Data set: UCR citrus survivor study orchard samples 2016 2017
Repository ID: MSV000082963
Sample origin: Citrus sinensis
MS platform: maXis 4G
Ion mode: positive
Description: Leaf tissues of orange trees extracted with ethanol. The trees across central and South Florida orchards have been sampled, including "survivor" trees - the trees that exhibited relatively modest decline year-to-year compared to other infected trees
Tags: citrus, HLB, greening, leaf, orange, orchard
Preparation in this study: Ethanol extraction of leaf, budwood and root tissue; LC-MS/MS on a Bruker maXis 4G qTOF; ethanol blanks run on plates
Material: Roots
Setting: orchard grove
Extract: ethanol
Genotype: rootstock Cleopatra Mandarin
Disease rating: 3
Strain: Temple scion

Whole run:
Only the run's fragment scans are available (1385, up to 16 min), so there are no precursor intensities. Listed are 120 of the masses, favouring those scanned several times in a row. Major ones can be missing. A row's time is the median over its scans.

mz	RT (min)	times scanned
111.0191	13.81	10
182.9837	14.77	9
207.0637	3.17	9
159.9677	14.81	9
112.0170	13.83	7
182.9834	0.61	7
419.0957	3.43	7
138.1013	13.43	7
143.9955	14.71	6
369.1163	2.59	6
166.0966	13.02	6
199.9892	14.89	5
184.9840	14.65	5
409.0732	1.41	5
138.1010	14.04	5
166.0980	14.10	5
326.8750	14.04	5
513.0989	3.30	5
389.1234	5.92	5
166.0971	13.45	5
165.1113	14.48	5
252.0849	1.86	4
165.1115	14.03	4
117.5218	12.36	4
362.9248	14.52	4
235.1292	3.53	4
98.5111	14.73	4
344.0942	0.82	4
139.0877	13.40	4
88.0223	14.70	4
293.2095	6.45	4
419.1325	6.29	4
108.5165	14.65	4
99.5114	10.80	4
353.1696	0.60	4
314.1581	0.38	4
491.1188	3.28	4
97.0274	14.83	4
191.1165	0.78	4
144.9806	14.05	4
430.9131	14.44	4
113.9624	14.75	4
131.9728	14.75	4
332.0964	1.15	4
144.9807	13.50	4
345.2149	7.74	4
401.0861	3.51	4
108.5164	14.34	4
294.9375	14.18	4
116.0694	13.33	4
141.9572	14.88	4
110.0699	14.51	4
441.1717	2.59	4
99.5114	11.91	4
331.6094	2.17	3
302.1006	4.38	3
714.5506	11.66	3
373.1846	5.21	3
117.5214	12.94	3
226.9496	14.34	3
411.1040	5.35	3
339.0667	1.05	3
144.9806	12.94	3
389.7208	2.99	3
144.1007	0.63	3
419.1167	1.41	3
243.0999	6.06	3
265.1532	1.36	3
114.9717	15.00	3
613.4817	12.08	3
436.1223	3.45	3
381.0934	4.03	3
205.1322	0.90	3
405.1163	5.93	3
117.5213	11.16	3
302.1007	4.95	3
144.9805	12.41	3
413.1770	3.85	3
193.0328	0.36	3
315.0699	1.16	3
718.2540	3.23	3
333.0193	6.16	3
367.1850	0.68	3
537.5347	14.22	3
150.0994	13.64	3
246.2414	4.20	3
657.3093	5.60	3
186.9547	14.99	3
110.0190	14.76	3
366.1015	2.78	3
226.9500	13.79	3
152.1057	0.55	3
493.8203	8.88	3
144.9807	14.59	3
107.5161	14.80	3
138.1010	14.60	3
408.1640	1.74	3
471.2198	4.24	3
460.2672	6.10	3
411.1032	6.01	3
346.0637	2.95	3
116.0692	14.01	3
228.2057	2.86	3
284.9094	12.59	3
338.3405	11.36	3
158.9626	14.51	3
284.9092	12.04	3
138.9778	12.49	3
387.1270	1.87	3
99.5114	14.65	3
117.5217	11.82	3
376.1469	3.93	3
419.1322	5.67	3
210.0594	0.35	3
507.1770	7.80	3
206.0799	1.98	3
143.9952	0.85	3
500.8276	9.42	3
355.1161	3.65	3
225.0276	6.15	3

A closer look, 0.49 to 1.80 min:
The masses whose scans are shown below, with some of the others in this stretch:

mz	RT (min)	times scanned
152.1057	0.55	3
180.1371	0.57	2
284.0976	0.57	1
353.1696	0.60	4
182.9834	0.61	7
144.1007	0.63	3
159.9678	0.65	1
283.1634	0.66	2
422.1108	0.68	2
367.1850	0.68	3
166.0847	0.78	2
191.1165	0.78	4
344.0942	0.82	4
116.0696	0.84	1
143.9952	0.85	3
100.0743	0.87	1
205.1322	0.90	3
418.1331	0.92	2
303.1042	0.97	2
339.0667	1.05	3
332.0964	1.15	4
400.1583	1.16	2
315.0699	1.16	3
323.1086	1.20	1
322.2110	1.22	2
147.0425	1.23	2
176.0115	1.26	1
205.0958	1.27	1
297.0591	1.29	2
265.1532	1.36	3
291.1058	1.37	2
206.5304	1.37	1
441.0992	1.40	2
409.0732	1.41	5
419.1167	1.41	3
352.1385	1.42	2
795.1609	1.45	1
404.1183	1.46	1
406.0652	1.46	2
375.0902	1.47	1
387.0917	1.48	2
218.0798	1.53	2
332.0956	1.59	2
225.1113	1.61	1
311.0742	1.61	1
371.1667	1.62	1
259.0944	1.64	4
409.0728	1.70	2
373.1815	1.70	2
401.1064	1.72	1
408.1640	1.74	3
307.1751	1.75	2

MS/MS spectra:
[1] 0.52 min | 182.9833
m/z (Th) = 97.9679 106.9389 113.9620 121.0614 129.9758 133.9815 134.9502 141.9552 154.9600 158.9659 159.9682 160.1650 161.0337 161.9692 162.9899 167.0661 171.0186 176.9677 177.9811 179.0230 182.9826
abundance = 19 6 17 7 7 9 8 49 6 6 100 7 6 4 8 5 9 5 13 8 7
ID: Reads as inorganic or metal-containing ion.

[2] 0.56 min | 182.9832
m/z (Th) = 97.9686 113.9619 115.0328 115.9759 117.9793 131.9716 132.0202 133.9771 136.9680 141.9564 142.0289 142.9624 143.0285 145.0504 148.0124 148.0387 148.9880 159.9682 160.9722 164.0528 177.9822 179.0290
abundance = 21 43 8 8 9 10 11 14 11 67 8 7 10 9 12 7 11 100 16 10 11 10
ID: Reads as inorganic or metal-containing ion. A better scan would help confirm this.

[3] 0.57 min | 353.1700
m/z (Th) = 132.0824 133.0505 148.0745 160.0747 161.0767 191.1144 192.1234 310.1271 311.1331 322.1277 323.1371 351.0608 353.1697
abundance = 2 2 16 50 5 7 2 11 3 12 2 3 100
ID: Precursor loses CH5N to 322.1277. [M+H]+ of C17H24N2O6; a weak lead is CNCCc1c[nH]c2ccc(OC3OC(CO)C(O)C(O)C3O)cc12 or something close to it. Class: Organooxygen compounds.

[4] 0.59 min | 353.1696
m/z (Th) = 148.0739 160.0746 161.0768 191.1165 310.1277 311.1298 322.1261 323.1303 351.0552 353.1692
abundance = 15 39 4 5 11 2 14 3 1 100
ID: Precursor loses CH5N to 322.1261, C6H10O5 to 191.1165. Fragment formulas: 322.1261 C16H20NO6+, 310.1277 C15H20NO6+, 191.1165 C11H15N2O+, 160.0746 C10H10NO+. [M+H]+ of C17H24N2O6; a weak lead is CNCCc1c[nH]c2ccc(OC3OC(CO)C(O)C(O)C3O)cc12 or something close to it. Class: Organooxygen compounds.

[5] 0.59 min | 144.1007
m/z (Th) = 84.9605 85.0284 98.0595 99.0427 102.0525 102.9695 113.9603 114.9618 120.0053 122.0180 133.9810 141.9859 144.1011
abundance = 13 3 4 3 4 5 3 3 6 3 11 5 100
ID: Precursor loses C3H6 to 102.0525, C2H7N to 99.0427, C2H6O to 98.0595, C3H9N to 85.0284. Best ion formula, uncertain: C7H14NO2+. A better scan would help confirm this.

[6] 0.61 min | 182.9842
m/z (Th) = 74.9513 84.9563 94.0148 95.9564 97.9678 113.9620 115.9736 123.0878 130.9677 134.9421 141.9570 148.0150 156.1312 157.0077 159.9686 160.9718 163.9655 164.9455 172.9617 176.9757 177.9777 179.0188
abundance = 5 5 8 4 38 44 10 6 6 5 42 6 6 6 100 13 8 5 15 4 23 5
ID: Reads as inorganic or metal-containing ion.

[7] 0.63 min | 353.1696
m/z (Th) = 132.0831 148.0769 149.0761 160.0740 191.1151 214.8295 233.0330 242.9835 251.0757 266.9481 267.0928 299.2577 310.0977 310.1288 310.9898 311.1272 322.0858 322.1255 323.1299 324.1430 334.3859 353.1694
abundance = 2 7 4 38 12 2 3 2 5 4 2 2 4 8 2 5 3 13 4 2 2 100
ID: Precursor loses CH5N to 322.1255, C6H10O5 to 191.1151. Best ion formula, uncertain: C17H25N2O6+. A better scan would help confirm this.
Candidates for C17H24N2O6 [M+H]+, with the chance of each: CNCCc1c[nH]c2ccc(OC3OC(CO)C(O)C(O)C3O)cc12: 0.10; COC1OC(CO)C(O)C(NCCc2c[nH]c3ccc(O)cc23)C1O: 0.06; something else: 0.84

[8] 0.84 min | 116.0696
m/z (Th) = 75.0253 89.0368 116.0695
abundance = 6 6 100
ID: Best ion formula, uncertain: C5H10NO2+. Possibly formed in the source.

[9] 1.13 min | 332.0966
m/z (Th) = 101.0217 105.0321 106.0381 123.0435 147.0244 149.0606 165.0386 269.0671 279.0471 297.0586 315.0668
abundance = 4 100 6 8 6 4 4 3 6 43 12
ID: C13H18NO9+; most likely C13H14O9 as [M+NH4]+. No structure assigned.
Candidates for C13H14O9 [M+NH4]+, with the chance of each: 2-benzoyloxy-3,4,5-trihydroxyhexanedioic acid, O=C(OC(C(=O)O)C(O)C(O)C(O)C(=O)O)c1ccccc1: 0.50; O=C(OC(C(O)C(=O)O)C(O)C(O)C(=O)O)c1ccccc1 (in silico): 0.04; something else: 0.46

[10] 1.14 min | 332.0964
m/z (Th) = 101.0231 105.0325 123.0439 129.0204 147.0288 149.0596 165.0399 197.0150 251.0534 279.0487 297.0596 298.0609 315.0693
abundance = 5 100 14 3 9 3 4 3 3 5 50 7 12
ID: Assigned ions: 315.0693 C13H15O9+, 297.0596 C13H13O8+, 279.0487 C13H11O7+, 147.0288 C5H7O5+, 123.0439 C7H7O2+, 105.0325 C7H5O+. C13H18NO9+; most likely C13H14O9 as [M+NH4]+. No structure assigned.
Candidates for C13H14O9 [M+NH4]+, with the chance of each: 2-benzoyloxy-3,4,5-trihydroxyhexanedioic acid, O=C(OC(C(=O)O)C(O)C(O)C(O)C(=O)O)c1ccccc1: 0.50; O=C(OC(C(O)C(=O)O)C(O)C(O)C(=O)O)c1ccccc1 (in silico): 0.04; something else: 0.46

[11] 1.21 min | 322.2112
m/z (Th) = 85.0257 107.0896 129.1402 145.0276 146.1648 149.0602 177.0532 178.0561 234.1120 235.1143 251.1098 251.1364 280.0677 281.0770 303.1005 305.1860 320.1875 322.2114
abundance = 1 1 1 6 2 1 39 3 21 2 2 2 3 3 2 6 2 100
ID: C17H28N3O3+; most likely C17H27N3O3 as [M+H]+. No structure assigned. Class: Phenols.
Candidates for C17H27N3O3 [M+H]+, with the chance of each: COc1cc(C=CC(=O)NCCCNCCCCN)ccc1O (in silico): 0.18; COc1cc(C=CC(=O)NCCCCNCCCN)ccc1O: 0.15; something else: 0.67

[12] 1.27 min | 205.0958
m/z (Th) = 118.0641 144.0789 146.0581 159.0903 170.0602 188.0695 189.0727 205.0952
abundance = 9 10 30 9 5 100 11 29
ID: The precursor loses H3N (ammonia) to 188.0695. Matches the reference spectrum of Tryptophan. Formula C11H12N2O2, ion [M+H]+, structure c12ccccc1c(CC(N)C(=O)O)c[nH]2. Ambiguous: O=C(O)CNCc1c[nH]c2ccccc12 fits too. Belongs to Organoheterocyclic compounds > Indoles and derivatives.

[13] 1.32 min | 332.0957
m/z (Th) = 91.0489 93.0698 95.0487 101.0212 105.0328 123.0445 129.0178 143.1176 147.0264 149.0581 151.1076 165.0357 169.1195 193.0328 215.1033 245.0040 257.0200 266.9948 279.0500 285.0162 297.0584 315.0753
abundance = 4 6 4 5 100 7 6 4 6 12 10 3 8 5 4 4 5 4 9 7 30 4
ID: C13H18NO9+; most likely C13H14O9 as [M+NH4]+. No structure assigned.
Candidates for C13H14O9 [M+NH4]+, with the chance of each: 2-benzoyloxy-3,4,5-trihydroxyhexanedioic acid, O=C(OC(C(=O)O)C(O)C(O)C(O)C(=O)O)c1ccccc1: 0.50; O=C(OC(C(O)C(=O)O)C(O)C(O)C(=O)O)c1ccccc1 (in silico): 0.04; something else: 0.46

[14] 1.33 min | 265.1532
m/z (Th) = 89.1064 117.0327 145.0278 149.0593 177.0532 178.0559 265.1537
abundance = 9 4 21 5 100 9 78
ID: Fragment formulas: 177.0532 C10H9O3+, 145.0278 C9H5O2+, 89.1064 C4H13N2+. Neutral formula C14H20N2O3 ([M+H]+); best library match Feruloylputrescine, SMILES COc1cc(C=CC(=O)NCCCCN)ccc1O. Compound class: Cinnamic acids and derivatives.

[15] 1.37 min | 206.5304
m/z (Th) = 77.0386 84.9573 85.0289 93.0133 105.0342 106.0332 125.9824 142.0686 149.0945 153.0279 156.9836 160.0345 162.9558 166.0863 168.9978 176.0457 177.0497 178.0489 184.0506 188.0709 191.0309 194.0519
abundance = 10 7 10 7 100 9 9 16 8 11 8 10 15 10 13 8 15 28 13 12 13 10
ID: No confident formula. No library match.

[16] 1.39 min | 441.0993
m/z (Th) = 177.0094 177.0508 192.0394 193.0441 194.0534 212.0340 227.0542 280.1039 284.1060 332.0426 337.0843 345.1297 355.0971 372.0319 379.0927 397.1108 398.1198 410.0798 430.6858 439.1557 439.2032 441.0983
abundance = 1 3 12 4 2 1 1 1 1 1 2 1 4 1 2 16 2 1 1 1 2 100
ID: Assigned product ions: 397.1108 C16H22NaO10+, 355.0971 C14H20NaO9+, 177.0508 C8H10NaO3+. C17H22NaO12+; most likely C17H22O12 as [M+Na]+. No structure assigned. Class: Organooxygen compounds.
Candidates for C17H22O12 [M+Na]+, with the chance of each: COc1cc(O)cc(OC)c1OC1OC(COC(=O)CC(=O)O)C(O)C(O)C1O (in silico): 0.13; COc1cc(OC2OC(COC(=O)CC(=O)O)C(O)C(O)C2O)cc(OC)c1O (in silico): 0.11; something else: 0.76

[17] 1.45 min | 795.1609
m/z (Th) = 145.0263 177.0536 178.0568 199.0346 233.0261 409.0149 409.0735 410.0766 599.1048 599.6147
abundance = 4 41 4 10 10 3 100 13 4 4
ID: Peaks explained: 233.0261 C6H10NaO8+, 199.0346 C10H8NaO3+, 177.0536 C10H9O3+. The ion is C32H36NaO22+. Class: Organooxygen compounds.

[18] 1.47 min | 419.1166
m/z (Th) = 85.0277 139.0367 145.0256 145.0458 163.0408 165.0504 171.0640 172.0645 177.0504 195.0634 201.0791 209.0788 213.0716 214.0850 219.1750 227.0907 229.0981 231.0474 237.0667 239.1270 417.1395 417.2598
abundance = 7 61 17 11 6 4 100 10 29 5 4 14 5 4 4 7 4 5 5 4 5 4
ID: Appears at about the same time as scan 16, and together they fit one molecule, C17H22O12, as [M+Na]+ there and [M+H]+ here. That would make the ion C17H23O12+.

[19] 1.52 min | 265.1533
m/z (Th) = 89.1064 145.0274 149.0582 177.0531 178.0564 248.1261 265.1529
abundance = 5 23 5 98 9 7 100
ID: Fragments: 248.1261 C14H18NO3+, 177.0531 C10H9O3+, 145.0274 C9H5O2+. Neutral formula C14H20N2O3 ([M+H]+); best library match Feruloylputrescine, SMILES COc1cc(C=CC(=O)NCCCCN)ccc1O. Class: Cinnamic acids and derivatives.

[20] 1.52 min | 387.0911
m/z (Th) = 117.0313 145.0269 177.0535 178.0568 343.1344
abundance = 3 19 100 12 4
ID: Fragment formulas: 177.0535 C10H9O3+, 145.0269 C9H5O2+. [M+H]+ of C16H18O11; best candidate, uncertain: O-Feruloylgalactaric acid, COc1cc(C=CC(=O)OC(C(=O)O)C(O)C(O)C(O)C(=O)O)ccc1O.
Candidates for C16H18O11 [M+H]+, with the chance of each: O-Feruloylgalactaric acid, COc1cc(C=CC(=O)OC(C(=O)O)C(O)C(O)C(O)C(=O)O)ccc1O: 0.50; something else: 0.50

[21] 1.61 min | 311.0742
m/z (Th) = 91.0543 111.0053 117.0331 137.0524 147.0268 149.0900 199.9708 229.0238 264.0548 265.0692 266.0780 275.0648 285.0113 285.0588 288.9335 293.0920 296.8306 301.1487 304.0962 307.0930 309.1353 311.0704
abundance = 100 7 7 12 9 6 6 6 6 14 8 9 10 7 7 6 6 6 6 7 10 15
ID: Precursor loses CH2O2 to 265.0692. Low-mass fragments fit 91.0543 C7H7+. Often a marker: 91.0543 (benzyl or tropylium); isomers are possible. No confident formula. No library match.

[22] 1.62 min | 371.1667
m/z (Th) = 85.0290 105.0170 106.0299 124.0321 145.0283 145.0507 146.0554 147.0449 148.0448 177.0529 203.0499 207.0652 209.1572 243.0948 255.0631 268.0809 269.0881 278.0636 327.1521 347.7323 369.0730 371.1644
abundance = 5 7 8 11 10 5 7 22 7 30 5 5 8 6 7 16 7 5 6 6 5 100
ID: Low-mass fragments fit 105.0170 C3H5O4+, 85.0290 C4H5O2+. No confident formula. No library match.

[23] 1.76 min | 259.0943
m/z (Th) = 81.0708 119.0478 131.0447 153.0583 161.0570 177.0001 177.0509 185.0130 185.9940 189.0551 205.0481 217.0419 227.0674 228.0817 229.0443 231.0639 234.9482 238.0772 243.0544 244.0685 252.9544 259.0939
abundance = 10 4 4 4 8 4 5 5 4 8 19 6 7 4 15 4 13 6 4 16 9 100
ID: Precursor loses C2H4 to 231.0639, CH4O to 227.0674. The ion is C15H15O4+. A better scan would help confirm this.

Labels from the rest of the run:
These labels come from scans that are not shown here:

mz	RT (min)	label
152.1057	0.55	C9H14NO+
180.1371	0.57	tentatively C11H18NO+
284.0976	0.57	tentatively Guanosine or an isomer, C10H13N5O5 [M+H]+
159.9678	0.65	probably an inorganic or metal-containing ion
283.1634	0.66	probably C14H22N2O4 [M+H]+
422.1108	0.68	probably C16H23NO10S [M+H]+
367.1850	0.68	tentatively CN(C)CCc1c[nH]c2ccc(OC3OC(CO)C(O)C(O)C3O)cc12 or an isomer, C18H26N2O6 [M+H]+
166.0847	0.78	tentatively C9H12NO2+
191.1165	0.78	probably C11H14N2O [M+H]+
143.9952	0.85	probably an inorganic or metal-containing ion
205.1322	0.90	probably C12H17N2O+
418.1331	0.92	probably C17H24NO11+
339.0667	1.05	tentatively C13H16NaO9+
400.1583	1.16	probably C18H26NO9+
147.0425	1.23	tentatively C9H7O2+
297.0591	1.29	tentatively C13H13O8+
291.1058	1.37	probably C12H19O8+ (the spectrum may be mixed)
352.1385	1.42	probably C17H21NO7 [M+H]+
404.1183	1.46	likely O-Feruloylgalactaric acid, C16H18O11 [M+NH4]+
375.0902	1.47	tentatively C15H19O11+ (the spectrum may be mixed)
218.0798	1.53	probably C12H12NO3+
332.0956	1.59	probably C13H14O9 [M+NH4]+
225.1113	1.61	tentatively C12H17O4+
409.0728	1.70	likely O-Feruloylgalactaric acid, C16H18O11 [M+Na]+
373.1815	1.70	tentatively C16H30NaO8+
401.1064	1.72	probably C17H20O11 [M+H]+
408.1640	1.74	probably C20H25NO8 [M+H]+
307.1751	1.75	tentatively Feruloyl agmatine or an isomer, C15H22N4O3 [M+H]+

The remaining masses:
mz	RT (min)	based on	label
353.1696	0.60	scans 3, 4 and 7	tentatively CNCCc1c[nH]c2ccc(OC3OC(CO)C(O)C(O)C3O)cc12 or an isomer, C17H24N2O6 [M+H]+
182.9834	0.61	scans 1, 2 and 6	probably an inorganic or metal-containing ion
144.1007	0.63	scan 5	tentatively C7H14NO2+
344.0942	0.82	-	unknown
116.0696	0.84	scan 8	tentatively C5H10NO2+
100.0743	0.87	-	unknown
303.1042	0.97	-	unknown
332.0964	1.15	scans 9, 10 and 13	probably C13H14O9 [M+NH4]+
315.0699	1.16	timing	probably [M+H]+ of the molecule that gives 332.0964 (C13H14O9)
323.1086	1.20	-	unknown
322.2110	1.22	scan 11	probably C17H27N3O3 [M+H]+
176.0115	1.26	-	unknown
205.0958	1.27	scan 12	putatively Tryptophan or an isomer, C11H12N2O2 [M+H]+
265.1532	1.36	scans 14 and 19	putatively Feruloylputrescine, C14H20N2O3 [M+H]+
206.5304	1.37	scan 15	unknown
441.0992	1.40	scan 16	probably C17H22O12 [M+Na]+
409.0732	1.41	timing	probably [M+Na]+ of the molecule that gives 404.1183 (likely O-Feruloylgalactaric acid)
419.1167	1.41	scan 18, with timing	probably [M+H]+ of the molecule that gives 441.0992 (C17H22O12)
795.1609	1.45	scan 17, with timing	probably [2M+Na]+ of the molecule that gives 404.1183 (likely O-Feruloylgalactaric acid)
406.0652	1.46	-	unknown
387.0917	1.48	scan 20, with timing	probably [M+H]+ of the molecule that gives 404.1183 (likely O-Feruloylgalactaric acid)
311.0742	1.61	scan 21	unknown
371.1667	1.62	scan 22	unknown
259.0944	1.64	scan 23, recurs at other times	probably C15H15O4+ (perhaps background, or a peak's tail)

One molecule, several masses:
- At 1.15 min, 2 masses probably come from one molecule, C13H14O9: 332.0964 [M+NH4]+ and 315.0699 [M+H]+.
- At 1.40 min, 2 masses probably come from one molecule, C17H22O12: 441.0992 [M+Na]+ and 419.1167 [M+H]+.
- At 1.46 min, 4 masses probably come from one molecule, likely O-Feruloylgalactaric acid (C16H18O11): 404.1183 [M+NH4]+, 387.0917 [M+H]+, 409.0732 [M+Na]+ and 795.1609 [2M+Na]+.